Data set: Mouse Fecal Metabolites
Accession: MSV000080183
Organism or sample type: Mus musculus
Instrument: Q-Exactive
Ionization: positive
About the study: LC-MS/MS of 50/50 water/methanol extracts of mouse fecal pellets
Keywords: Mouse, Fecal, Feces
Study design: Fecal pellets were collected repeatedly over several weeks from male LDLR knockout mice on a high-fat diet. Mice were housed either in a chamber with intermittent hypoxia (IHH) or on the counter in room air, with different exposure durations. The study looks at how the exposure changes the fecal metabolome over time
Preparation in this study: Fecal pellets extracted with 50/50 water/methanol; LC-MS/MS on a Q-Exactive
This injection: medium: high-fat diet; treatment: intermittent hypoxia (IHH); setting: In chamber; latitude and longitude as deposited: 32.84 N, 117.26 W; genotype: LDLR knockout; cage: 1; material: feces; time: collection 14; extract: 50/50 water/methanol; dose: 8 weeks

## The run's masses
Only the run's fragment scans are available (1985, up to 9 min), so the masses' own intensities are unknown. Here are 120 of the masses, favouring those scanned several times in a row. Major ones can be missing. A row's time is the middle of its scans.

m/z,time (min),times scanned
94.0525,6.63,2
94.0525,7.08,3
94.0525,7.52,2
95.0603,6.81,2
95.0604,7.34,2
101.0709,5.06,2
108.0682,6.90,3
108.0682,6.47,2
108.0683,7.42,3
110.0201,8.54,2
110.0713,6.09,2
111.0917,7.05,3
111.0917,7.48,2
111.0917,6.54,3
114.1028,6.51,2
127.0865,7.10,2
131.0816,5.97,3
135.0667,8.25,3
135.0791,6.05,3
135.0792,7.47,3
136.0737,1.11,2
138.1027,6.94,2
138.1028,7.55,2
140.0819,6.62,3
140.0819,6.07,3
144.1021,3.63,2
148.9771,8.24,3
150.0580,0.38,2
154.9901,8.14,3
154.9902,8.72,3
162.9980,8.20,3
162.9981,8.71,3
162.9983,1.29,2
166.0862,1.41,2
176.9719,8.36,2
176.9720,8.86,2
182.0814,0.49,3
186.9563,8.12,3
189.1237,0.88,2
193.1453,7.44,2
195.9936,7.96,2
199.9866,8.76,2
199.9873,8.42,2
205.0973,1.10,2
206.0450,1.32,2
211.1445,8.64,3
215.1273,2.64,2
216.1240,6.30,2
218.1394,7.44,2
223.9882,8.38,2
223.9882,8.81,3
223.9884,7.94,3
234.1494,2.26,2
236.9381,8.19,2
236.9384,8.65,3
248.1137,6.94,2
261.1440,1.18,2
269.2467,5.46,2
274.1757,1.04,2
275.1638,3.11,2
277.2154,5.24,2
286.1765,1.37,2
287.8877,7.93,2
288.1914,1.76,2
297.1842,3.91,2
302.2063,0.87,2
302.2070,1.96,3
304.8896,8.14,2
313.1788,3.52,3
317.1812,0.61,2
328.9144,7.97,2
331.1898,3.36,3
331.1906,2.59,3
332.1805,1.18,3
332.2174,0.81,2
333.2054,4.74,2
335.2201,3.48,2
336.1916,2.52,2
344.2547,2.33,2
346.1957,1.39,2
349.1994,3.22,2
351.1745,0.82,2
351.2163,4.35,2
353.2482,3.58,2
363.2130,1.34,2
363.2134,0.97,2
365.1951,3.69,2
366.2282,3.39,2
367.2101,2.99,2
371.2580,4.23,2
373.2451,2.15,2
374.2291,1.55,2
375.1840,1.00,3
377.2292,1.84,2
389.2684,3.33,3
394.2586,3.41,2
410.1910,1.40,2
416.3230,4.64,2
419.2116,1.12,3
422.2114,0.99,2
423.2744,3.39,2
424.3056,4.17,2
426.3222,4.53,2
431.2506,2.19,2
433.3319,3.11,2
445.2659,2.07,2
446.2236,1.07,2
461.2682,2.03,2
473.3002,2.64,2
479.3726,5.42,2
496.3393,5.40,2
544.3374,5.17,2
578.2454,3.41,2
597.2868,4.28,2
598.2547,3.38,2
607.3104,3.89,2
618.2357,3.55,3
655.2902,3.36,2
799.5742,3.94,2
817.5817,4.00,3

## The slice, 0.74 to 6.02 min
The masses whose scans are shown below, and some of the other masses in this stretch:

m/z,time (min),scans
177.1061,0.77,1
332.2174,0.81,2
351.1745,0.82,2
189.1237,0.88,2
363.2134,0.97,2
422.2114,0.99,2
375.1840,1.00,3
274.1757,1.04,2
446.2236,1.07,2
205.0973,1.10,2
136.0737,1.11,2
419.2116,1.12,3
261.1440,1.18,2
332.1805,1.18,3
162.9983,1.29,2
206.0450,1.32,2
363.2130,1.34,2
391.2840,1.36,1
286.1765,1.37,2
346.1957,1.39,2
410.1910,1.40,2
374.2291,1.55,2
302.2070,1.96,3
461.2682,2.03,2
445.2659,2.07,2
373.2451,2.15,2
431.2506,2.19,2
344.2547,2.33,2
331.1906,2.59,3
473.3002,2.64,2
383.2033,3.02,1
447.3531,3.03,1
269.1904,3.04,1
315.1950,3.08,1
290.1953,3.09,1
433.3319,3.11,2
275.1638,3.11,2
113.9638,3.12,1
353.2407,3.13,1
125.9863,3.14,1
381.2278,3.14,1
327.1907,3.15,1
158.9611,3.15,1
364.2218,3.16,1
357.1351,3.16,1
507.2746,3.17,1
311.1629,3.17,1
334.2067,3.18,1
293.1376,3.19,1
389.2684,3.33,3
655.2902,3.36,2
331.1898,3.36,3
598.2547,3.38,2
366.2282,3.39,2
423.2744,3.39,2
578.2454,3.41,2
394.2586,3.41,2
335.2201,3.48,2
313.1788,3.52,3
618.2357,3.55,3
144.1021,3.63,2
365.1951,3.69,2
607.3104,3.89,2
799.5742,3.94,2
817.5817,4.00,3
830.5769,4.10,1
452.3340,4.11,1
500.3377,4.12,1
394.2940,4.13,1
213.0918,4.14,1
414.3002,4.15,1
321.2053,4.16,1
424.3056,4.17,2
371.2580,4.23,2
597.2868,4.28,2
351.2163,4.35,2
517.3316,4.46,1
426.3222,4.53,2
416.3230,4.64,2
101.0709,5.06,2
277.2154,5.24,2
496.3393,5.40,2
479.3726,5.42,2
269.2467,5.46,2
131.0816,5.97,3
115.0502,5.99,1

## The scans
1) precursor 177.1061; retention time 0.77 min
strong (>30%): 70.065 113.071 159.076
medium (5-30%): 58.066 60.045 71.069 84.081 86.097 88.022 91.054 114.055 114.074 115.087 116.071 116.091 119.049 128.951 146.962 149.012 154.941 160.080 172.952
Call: Likely Citrulline, NC(=O)NCCCC(N)C(=O)O (C6H13N3O3, [M+H]+). (p = 0.85) Likely class: Carboxylic acids and derivatives. The selected precursor is its M+1 isotope peak.

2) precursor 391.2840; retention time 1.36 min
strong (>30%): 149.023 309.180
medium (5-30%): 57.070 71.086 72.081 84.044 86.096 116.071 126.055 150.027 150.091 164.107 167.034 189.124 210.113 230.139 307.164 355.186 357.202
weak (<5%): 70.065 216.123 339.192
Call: Small ions: 116.071 C5H10NO2+, 86.096 C5H12N+, 84.044 C4H6NO+, 72.081 C4H10N+, 71.086 C5H11+, 57.070 C4H9+.

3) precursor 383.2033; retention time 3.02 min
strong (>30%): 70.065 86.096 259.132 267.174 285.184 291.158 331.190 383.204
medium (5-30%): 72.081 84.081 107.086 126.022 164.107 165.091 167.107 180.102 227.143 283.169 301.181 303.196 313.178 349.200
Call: Small ions: 107.086 C8H11+, 86.096 C5H12N+, 84.081 C5H10N+, 72.081 C4H10N+, 70.065 C4H8N+.

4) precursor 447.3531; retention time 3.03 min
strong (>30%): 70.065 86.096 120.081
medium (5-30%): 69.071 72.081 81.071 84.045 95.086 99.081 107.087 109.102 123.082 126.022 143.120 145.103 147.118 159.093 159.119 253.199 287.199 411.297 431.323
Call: Small ions: 120.081 C8H10N+, 109.102 C8H13+, 107.087 C8H11+, 99.081 C6H11O+, 95.086 C7H11+, 86.096 C5H12N+, 84.045 C4H6NO+, 81.071 C6H9+, 72.081 C4H10N+, 70.065 C4H8N+, 69.071 C5H9+.

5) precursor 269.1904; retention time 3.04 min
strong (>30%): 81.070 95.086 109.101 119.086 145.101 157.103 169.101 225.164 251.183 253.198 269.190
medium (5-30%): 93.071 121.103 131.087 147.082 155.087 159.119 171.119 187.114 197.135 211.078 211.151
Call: Small ions: 169.101 C13H13+, 145.101 C11H13+, 119.086 C9H11+, 109.101 C8H13+, 95.086 C7H11+, 93.071 C7H9+, 81.070 C6H9+.

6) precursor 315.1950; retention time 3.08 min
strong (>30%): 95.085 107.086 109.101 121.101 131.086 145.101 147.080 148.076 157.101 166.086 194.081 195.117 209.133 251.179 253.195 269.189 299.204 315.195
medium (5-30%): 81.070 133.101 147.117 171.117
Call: Mass differences fit CH2O2 to 269.189, CH2O2 + H2O to 251.179. Small ions: 171.117 C13H15+, 157.101 C12H13+, 147.117 C11H15+, 145.101 C11H13+, 133.101 C10H13+, 131.086 C10H11+, 121.101 C9H13+, 109.101 C8H13+, 107.086 C8H11+, 95.085 C7H11+, 81.070 C6H9+.

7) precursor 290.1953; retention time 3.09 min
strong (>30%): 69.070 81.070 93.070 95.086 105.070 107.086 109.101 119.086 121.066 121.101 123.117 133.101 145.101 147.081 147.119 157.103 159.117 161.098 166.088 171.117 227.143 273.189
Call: Tentative composition C14H28NO5+. A better scan would help confirm this. (p = 0.86).
Assigned peaks: m/z 171.117 C13H15+; m/z 159.117 C12H15+; m/z 147.081 C10H11O+; m/z 145.101 C11H13+; m/z 133.101 C10H13+; m/z 123.117 C9H15+; m/z 121.101 C9H13+; m/z 121.066 C8H9O+; m/z 119.086 C9H11+; m/z 109.101 C8H13+; m/z 107.086 C8H11+; m/z 105.070 C8H9+; m/z 95.086 C7H11+; m/z 93.070 C7H9+; m/z 81.070 C6H9+; m/z 69.070 C5H9+

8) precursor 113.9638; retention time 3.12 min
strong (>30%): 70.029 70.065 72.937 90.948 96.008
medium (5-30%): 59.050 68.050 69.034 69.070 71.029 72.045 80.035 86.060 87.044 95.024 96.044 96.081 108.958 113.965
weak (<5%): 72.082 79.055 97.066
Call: Likely iron adduct ion: FeC2H4NO+. (p = 0.97)

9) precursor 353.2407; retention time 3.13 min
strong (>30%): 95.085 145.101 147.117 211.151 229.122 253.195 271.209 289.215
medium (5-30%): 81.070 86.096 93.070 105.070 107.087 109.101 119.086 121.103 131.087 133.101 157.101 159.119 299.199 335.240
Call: Small ions: 147.117 C11H15+, 145.101 C11H13+, 133.101 C10H13+, 119.086 C9H11+, 109.101 C8H13+, 107.087 C8H11+, 105.070 C8H9+, 95.085 C7H11+, 93.070 C7H9+, 86.096 C5H12N+, 81.070 C6H9+.

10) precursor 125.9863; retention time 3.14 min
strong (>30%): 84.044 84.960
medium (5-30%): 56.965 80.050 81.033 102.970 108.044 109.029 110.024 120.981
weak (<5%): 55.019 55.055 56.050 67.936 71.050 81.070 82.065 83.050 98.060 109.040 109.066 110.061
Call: Likely calcium adduct ion: CaC3H4NO2+. (p = 0.65)

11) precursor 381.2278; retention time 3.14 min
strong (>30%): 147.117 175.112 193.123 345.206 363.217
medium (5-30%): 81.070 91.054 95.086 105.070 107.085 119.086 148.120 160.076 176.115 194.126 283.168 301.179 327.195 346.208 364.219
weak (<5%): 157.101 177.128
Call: Likely formula C21H32O6 ([M+H]+, ion C21H33O6+). (p = 0.75).
Assigned peaks: m/z 363.217 C21H31O5+ loss of H2O; m/z 345.206 C21H29O4+ loss of 2 H2O; m/z 327.195 C21H27O3+ loss of 3 H2O; m/z 301.179 C19H25O3+; m/z 283.168 C19H23O2+; m/z 193.123 C12H17O2+; m/z 177.128 C12H17O+; m/z 175.112 C12H15O+; m/z 157.101 C12H13+; m/z 147.117 C11H15+; m/z 119.086 C9H11+; m/z 107.085 C8H11+; m/z 105.070 C8H9+; m/z 95.086 C7H11+; m/z 91.054 C7H7+; m/z 81.070 C6H9+

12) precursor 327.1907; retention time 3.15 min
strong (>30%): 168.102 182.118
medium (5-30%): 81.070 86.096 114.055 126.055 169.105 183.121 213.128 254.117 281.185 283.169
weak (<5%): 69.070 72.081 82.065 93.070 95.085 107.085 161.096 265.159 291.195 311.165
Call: Likely formula C16H26N2O5 ([M+H]+, ion C16H27N2O5+). (p = 0.71).
Assigned peaks: m/z 281.185 C15H25N2O3+ loss of CH2O2; m/z 213.128 C15H17O+; m/z 182.118 C10H16NO2+; m/z 168.102 C9H14NO2+; m/z 126.055 C6H8NO2+; m/z 114.055 C5H8NO2+; m/z 86.096 C5H12N+; m/z 82.065 C5H8N+; m/z 81.070 C6H9+; m/z 69.070 C5H9+

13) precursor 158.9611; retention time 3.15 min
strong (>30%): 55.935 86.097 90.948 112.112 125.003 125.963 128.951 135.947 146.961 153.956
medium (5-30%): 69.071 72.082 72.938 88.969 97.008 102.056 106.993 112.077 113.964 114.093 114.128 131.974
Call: Reads as inorganic or metal-containing ion. (p = 0.80)

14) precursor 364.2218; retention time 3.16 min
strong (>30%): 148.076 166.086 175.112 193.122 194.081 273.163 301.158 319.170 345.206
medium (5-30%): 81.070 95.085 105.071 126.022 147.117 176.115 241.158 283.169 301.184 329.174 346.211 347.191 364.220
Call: Tentative composition C19H30N3O4+. A better scan would help confirm this. (p = 0.83).
Assigned peaks: m/z 364.220 precursor; m/z 241.158 C17H21O+; m/z 194.081 C10H12NO3+; m/z 193.122 C12H17O2+; m/z 175.112 C12H15O+; m/z 166.086 C9H12NO2+; m/z 148.076 C9H10NO+; m/z 147.117 C11H15+; m/z 105.071 C8H9+; m/z 95.085 C7H11+; m/z 81.070 C6H9+

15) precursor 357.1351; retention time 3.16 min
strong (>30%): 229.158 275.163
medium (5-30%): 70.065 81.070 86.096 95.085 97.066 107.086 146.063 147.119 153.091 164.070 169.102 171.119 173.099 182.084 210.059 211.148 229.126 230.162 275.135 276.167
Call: Small ions: 169.102 C13H13+, 107.086 C8H11+, 97.066 C6H9O+, 95.085 C7H11+, 86.096 C5H12N+, 81.070 C6H9+, 70.065 C4H8N+.

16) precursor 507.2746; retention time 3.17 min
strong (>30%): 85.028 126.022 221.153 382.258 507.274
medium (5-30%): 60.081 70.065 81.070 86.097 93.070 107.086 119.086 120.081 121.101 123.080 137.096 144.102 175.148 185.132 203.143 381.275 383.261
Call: Likely formula C23H42N2O8S ([M+H]+, ion C23H43N2O8S+). (p = 0.78).
Candidates for C23H42N2O8S [M+H]+, with the chance of each: C[N+](C)(C)CC(CC(=O)[O-])OC(=O)CCCCCCCC=CCCCC(=O)NCCS(=O)(=O)O (in silico), p=0.11; something else, p=0.89
Assigned peaks: m/z 507.274 precursor; m/z 382.258 C21H36NO5+; m/z 221.153 C14H21O2+; m/z 203.143 C14H19O+; m/z 185.132 C14H17+; m/z 175.148 C13H19+; m/z 144.102 C7H14NO2+; m/z 137.096 C9H13O+; m/z 126.022 C2H8NO3S+; m/z 123.080 C8H11O+; m/z 121.101 C9H13+; m/z 120.081 C8H10N+; m/z 119.086 C9H11+; m/z 107.086 C8H11+; m/z 93.070 C7H9+; m/z 86.097 C5H12N+; m/z 85.028 C4H5O2+; m/z 81.070 C6H9+; m/z 70.065 C4H8N+; m/z 60.081 C3H10N+

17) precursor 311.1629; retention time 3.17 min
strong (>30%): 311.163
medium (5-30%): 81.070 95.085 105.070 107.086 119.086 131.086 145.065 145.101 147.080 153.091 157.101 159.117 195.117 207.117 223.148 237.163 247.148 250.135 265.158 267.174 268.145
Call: Tentative composition C20H23O3+. A better scan would help confirm this. (p = 0.67).
Assigned peaks: m/z 311.163 precursor; m/z 267.174 C19H23O+ loss of CO2; m/z 265.158 C19H21O+ loss of CH2O2; m/z 247.148 C19H19+ loss of CH2O2 + H2O; m/z 237.163 C18H21+ loss of C2H2O3; m/z 223.148 C17H19+ loss of C3H4O3; m/z 207.117 C16H15+; m/z 195.117 C15H15+; m/z 159.117 C12H15+; m/z 157.101 C12H13+; m/z 153.091 C9H13O2+; m/z 147.080 C10H11O+; m/z 145.101 C11H13+; m/z 145.065 C10H9O+; m/z 131.086 C10H11+; m/z 119.086 C9H11+; m/z 107.086 C8H11+; m/z 105.070 C8H9+; m/z 95.085 C7H11+; m/z 81.070 C6H9+

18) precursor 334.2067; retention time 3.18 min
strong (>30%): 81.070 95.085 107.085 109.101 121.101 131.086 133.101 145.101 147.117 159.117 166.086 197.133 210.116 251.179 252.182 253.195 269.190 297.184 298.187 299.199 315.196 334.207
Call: Tentative composition C20H29O4+. The selected precursor is its M+1 isotope peak. (p = 0.74)

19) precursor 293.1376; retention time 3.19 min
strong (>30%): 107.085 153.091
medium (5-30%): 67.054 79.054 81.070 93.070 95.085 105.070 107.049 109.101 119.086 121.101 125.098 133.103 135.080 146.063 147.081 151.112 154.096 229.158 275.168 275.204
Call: Likely formula C16H20O5 ([M+H]+, ion C16H21O5+). (p = 0.71).
Assigned peaks: m/z 153.091 C9H13O2+; m/z 151.112 C10H15O+; m/z 147.081 C10H11O+; m/z 135.080 C9H11O+; m/z 121.101 C9H13+; m/z 119.086 C9H11+; m/z 109.101 C8H13+; m/z 107.085 C8H11+; m/z 107.049 C7H7O+; m/z 105.070 C8H9+; m/z 95.085 C7H11+; m/z 93.070 C7H9+; m/z 81.070 C6H9+; m/z 79.054 C6H7+; m/z 67.054 C5H7+

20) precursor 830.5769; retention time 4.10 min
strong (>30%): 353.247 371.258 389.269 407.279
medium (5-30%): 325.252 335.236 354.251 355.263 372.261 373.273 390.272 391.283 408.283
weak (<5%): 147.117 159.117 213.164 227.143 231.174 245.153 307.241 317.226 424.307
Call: Likely 3-Dehydrocholic acid, CC(CCC(=O)O)C1CCC2C3C(O)CC4CC(=O)CCC4(C)C3CC(O)C12C or a close isomer (C24H38O5, [2M+NH4]+). (p = 0.77). Likely class: Steroids and steroid derivatives. This ion alone may not settle the call.
Assigned peaks: m/z 424.307 C24H42NO5+; m/z 407.279 C24H39O5+; m/z 391.283 C24H39O4+; m/z 389.269 C24H37O4+; m/z 373.273 C24H37O3+; m/z 371.258 C24H35O3+; m/z 355.263 C24H35O2+; m/z 353.247 C24H33O2+; m/z 335.236 C24H31O+; m/z 325.252 C23H33O+; m/z 245.153 C16H21O2+; m/z 213.164 C16H21+; m/z 159.117 C12H15+

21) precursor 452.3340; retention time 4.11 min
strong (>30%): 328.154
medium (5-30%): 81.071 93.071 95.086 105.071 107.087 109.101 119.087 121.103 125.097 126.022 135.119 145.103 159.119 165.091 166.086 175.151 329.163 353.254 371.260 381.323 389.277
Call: Ion formula C26H46NO5+; adduct and structure open. A better scan would help confirm this. Much of the strong signal is not assigned to this ion.

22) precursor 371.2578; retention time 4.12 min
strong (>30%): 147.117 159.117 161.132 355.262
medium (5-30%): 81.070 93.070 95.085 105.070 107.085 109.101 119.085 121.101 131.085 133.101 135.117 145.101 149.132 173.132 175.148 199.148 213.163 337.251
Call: Ion formula C24H35O3+; adduct and structure open. (p = 0.96). Likely class: Steroids and steroid derivatives. Possibly formed in the source.
Assigned peaks: m/z 213.163 C16H21+; m/z 199.148 C15H19+; m/z 175.148 C13H19+; m/z 173.132 C13H17+; m/z 161.132 C12H17+; m/z 159.117 C12H15+; m/z 149.132 C11H17+; m/z 147.117 C11H15+; m/z 145.101 C11H13+; m/z 135.117 C10H15+; m/z 133.101 C10H13+; m/z 131.085 C10H11+; m/z 121.101 C9H13+; m/z 119.085 C9H11+; m/z 109.101 C8H13+; m/z 107.085 C8H11+; m/z 105.070 C8H9+; m/z 95.085 C7H11+; m/z 93.070 C7H9+; m/z 81.070 C6H9+

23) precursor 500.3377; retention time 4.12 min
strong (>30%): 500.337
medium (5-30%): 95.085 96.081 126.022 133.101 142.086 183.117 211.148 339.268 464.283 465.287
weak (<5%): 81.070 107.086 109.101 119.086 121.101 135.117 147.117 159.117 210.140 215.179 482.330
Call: Tentative composition C30H46NO5+. This ion alone may not settle the call. (p = 0.56).
Assigned peaks: m/z 500.337 precursor; m/z 482.330 C30H44NO4+ loss of H2O; m/z 339.268 C24H35O+; m/z 215.179 C16H23+; m/z 211.148 C16H19+; m/z 183.117 C14H15+; m/z 159.117 C12H15+; m/z 147.117 C11H15+; m/z 142.086 C7H12NO2+; m/z 135.117 C10H15+; m/z 133.101 C10H13+; m/z 121.101 C9H13+; m/z 119.086 C9H11+; m/z 109.101 C8H13+; m/z 107.086 C8H11+; m/z 96.081 C6H10N+; m/z 95.085 C7H11+; m/z 81.070 C6H9+

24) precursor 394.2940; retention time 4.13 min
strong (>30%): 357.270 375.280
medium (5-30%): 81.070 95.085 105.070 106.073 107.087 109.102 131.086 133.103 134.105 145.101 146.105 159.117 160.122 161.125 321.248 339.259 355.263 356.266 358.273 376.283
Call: Small ions: 159.117 C12H15+, 145.101 C11H13+, 131.086 C10H11+, 109.102 C8H13+, 107.087 C8H11+, 105.070 C8H9+, 95.085 C7H11+, 81.070 C6H9+.

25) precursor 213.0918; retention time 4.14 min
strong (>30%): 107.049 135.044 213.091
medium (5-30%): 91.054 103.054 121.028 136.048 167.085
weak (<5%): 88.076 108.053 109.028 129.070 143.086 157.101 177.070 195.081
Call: [M+H]+ of C14H12O2; best candidate, uncertain: Pinosylvin, Oc1cc(O)cc(C=Cc2ccccc2)c1. (p = 0.62). Likely class: Stilbenes.
Candidates for C14H12O2 [M+H]+, with the chance of each: Pinosylvin, Oc1cc(O)cc(C=Cc2ccccc2)c1, p=0.62; 2-phenyl-2,3-dihydro-1-benzofuran-4-ol, Oc1cccc2c1CC(c1ccccc1)O2, p=0.04; something else, p=0.34
Assigned peaks: m/z 213.091 precursor; m/z 195.081 C14H11O+ loss of H2O; m/z 167.085 C13H11+ loss of CH2O2; m/z 135.044 C8H7O2+ loss of C6H6; m/z 121.028 C7H5O2+ loss of C7H8; m/z 107.049 C7H7O+; m/z 103.054 C8H7+; m/z 91.054 C7H7+

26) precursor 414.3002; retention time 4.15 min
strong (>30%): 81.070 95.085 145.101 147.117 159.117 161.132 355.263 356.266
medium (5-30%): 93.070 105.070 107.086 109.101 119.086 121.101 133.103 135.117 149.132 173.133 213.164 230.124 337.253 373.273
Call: [M+H-2H2O]+ of C26H43NO5; a weak lead is Glycoursodeoxycholic acid, CC(CCC(=O)NCC(=O)O)C1CCC2C3C(O)CC4CC(O)CCC4(C)C3CCC12C or something close to it. (p = 0.69). Likely class: Steroids and steroid derivatives.
Candidates, with the chance of each: Glycoursodeoxycholic acid, CC(CCC(=O)NCC(=O)O)C1CCC2C3C(O)CC4CC(O)CCC4(C)C3CCC12C as [M+H-2H2O]+, p=0.20; Glycohyodeoxycholic acid, CC(CCC(=O)NCC(=O)O)C1CCC2C3CC(O)C4CC(O)CCC4(C)C3CCC12C as [M+H-2H2O]+, p=0.08; CC(CCC(=O)O)C1CCC2C3C(O)CC4CC(OC(=O)CN)CCC4(C)C3CCC12C as [M+H-2H2O]+, p=0.07; CC(CCC(=O)NCC(=O)O)C1CCC2C3CC=C4CC(O)CCC4(C)C3CCC12C as [M+H-H2O]+, p=0.04; something else, p=0.61
Assigned peaks: m/z 373.273 C24H37O3+ loss of C2H3N; m/z 355.263 C24H35O2+ loss of C2H5NO; m/z 337.253 C24H33O+ loss of C2H7NO2; m/z 213.164 C16H21+; m/z 173.133 C13H17+; m/z 161.132 C12H17+; m/z 159.117 C12H15+; m/z 149.132 C11H17+; m/z 147.117 C11H15+; m/z 145.101 C11H13+; m/z 135.117 C10H15+; m/z 121.101 C9H13+; m/z 119.086 C9H11+; m/z 109.101 C8H13+; m/z 107.086 C8H11+; m/z 105.070 C8H9+; m/z 95.085 C7H11+; m/z 93.070 C7H9+; m/z 81.070 C6H9+

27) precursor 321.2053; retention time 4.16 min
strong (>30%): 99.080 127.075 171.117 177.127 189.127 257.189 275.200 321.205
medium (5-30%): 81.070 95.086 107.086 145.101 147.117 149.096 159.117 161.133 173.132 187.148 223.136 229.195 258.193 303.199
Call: Likely formula C19H28O4 ([M+H]+, ion C19H29O4+). (p = 0.72).
Assigned peaks: m/z 321.205 precursor; m/z 275.200 C18H27O2+ loss of CH2O2; m/z 257.189 C18H25O+ loss of CH2O2 + H2O; m/z 229.195 C17H25+ loss of C2H4O4; m/z 189.127 C13H17O+; m/z 187.148 C14H19+; m/z 177.127 C12H17O+; m/z 173.132 C13H17+; m/z 171.117 C13H15+; m/z 161.133 C12H17+; m/z 159.117 C12H15+; m/z 149.096 C10H13O+; m/z 147.117 C11H15+; m/z 145.101 C11H13+; m/z 127.075 C7H11O2+; m/z 107.086 C8H11+; m/z 99.080 C6H11O+; m/z 95.086 C7H11+; m/z 81.070 C6H9+

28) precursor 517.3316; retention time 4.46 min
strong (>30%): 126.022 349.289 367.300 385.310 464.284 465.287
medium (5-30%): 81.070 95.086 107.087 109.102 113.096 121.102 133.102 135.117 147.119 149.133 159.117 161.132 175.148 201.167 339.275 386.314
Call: Tentative composition C26H49N2O6S+. (p = 0.60).
Candidates for C26H45NO6S [M+NH4]+, with the chance of each: Taurochenodeoxycholic acid, CC(CCC(=O)NCCS(=O)(=O)O)C1CCC2C3C(O)CC4CC(O)CCC4(C)C3CCC12C, p=0.11; Taurodeoxycholic acid, CC(CCC(=O)NCCS(=O)(=O)O)C1CCC2C3CCC4CC(O)CCC4(C)C3CC(O)C12C, p=0.06; something else, p=0.83
Assigned peaks: m/z 464.284 C26H42NO4S+ loss of 2 H2O + NH3; m/z 349.289 C18H41N2O2S+; m/z 201.167 C12H25S+; m/z 175.148 C13H19+; m/z 161.132 C12H17+; m/z 159.117 C12H15+; m/z 149.133 C11H17+; m/z 135.117 C10H15+; m/z 133.102 C10H13+; m/z 126.022 C2H8NO3S+; m/z 121.102 C9H13+; m/z 113.096 C7H13O+; m/z 109.102 C8H13+; m/z 107.087 C8H11+; m/z 95.086 C7H11+; m/z 81.070 C6H9+

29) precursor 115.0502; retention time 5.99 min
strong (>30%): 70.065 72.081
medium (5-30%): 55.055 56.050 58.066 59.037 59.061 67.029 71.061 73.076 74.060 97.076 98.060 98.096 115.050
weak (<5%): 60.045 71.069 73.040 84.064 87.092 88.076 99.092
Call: Tentative composition C4H7N2O2+. The call may need more than this one scan. Much of the strong signal is not assigned to this ion.

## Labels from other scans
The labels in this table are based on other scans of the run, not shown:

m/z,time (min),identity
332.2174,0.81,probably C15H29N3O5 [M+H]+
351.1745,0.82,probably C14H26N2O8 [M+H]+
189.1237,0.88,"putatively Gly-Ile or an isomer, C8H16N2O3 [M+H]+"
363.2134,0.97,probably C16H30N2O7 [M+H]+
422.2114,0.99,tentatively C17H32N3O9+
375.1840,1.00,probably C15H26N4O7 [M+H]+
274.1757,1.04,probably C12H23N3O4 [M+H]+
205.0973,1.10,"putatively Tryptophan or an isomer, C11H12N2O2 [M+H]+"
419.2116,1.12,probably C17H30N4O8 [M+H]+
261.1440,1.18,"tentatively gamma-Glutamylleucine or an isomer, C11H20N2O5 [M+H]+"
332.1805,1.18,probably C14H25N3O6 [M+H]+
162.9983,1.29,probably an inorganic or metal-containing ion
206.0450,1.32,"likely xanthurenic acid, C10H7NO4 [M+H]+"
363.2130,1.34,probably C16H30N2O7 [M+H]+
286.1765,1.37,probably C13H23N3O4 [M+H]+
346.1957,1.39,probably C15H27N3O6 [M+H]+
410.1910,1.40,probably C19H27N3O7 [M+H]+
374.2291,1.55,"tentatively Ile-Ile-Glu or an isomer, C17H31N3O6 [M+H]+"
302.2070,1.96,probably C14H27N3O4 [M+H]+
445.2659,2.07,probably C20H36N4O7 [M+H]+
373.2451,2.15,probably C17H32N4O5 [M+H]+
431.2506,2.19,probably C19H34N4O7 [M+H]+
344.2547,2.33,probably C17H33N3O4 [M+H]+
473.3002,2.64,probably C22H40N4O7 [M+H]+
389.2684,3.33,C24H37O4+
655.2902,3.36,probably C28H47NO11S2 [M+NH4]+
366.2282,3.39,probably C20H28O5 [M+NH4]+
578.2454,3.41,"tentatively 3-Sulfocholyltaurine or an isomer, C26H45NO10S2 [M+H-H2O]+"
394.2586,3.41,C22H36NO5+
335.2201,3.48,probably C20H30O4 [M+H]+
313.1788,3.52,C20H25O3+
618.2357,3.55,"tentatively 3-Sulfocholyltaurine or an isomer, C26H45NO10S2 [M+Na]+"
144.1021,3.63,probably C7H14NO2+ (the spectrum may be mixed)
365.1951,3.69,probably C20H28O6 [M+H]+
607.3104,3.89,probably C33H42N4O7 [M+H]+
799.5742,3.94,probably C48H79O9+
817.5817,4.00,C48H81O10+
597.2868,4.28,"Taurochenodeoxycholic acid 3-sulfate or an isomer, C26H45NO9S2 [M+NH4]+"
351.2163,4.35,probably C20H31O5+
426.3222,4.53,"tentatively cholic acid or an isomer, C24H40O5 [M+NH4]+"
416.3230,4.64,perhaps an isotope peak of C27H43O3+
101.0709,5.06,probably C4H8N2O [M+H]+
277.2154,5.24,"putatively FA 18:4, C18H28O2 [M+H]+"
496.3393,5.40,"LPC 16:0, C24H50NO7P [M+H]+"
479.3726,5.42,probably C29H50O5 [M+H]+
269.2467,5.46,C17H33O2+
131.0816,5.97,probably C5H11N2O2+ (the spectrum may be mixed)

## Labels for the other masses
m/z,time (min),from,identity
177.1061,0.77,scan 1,perhaps an isotope peak of C6H14N3O3+
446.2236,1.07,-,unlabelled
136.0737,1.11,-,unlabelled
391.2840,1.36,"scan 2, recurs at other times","unlabelled (perhaps background, or a peak's tail)"
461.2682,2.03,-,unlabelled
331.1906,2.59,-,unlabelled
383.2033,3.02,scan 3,unlabelled
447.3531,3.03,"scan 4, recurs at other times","unlabelled (perhaps background, or a peak's tail)"
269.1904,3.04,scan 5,unlabelled
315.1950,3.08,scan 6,unlabelled
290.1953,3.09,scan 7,tentatively C14H28NO5+
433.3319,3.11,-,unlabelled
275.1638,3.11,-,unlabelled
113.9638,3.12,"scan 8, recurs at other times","probably an iron adduct ion (perhaps background, or a peak's tail)"
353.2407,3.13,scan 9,unlabelled
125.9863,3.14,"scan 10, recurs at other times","probably a calcium adduct ion (perhaps background, or a peak's tail)"
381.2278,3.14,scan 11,probably C21H32O6 [M+H]+
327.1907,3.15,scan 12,probably C16H26N2O5 [M+H]+
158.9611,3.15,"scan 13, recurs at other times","probably an inorganic or metal-containing ion (perhaps background, or a peak's tail)"
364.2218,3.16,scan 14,tentatively C19H30N3O4+
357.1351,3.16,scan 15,unlabelled
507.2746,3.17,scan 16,probably C23H42N2O8S [M+H]+
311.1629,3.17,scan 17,tentatively C20H23O3+
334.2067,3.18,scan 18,perhaps an isotope peak of C20H29O4+
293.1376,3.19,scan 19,probably C16H20O5 [M+H]+
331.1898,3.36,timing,probably [M+H-H2O]+ of the molecule that gives 366.2282 (C20H28O5)
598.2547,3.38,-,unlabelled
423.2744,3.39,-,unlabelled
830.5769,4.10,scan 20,"likely 3-Dehydrocholic acid or an isomer, C24H38O5 [2M+NH4]+"
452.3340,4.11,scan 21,probably C26H46NO5+ (the spectrum may be mixed)
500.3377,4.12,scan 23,tentatively C30H46NO5+
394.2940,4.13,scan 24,unlabelled
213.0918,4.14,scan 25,"tentatively Pinosylvin, C14H12O2 [M+H]+"
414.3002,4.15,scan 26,"tentatively Glycoursodeoxycholic acid or an isomer, C26H43NO5 [M+H-2H2O]+"
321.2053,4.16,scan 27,probably C19H28O4 [M+H]+
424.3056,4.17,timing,probably [M+NH4]+ of the molecule that gives 830.5769 (likely 3-Dehydrocholic acid or an isomer)
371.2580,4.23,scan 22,C24H35O3+
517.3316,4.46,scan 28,tentatively C26H49N2O6S+
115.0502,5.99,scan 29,tentatively C4H7N2O2+ (the spectrum may be mixed)

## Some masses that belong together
- At 3.39 min, 2 masses probably come from one molecule, C20H28O5: 366.2282 [M+NH4]+ and 331.1898 [M+H-H2O]+.
- At 4.10 min, 2 masses probably come from one molecule, likely 3-Dehydrocholic acid or an isomer (C24H38O5): 830.5769 [2M+NH4]+ and 424.3056 [M+NH4]+.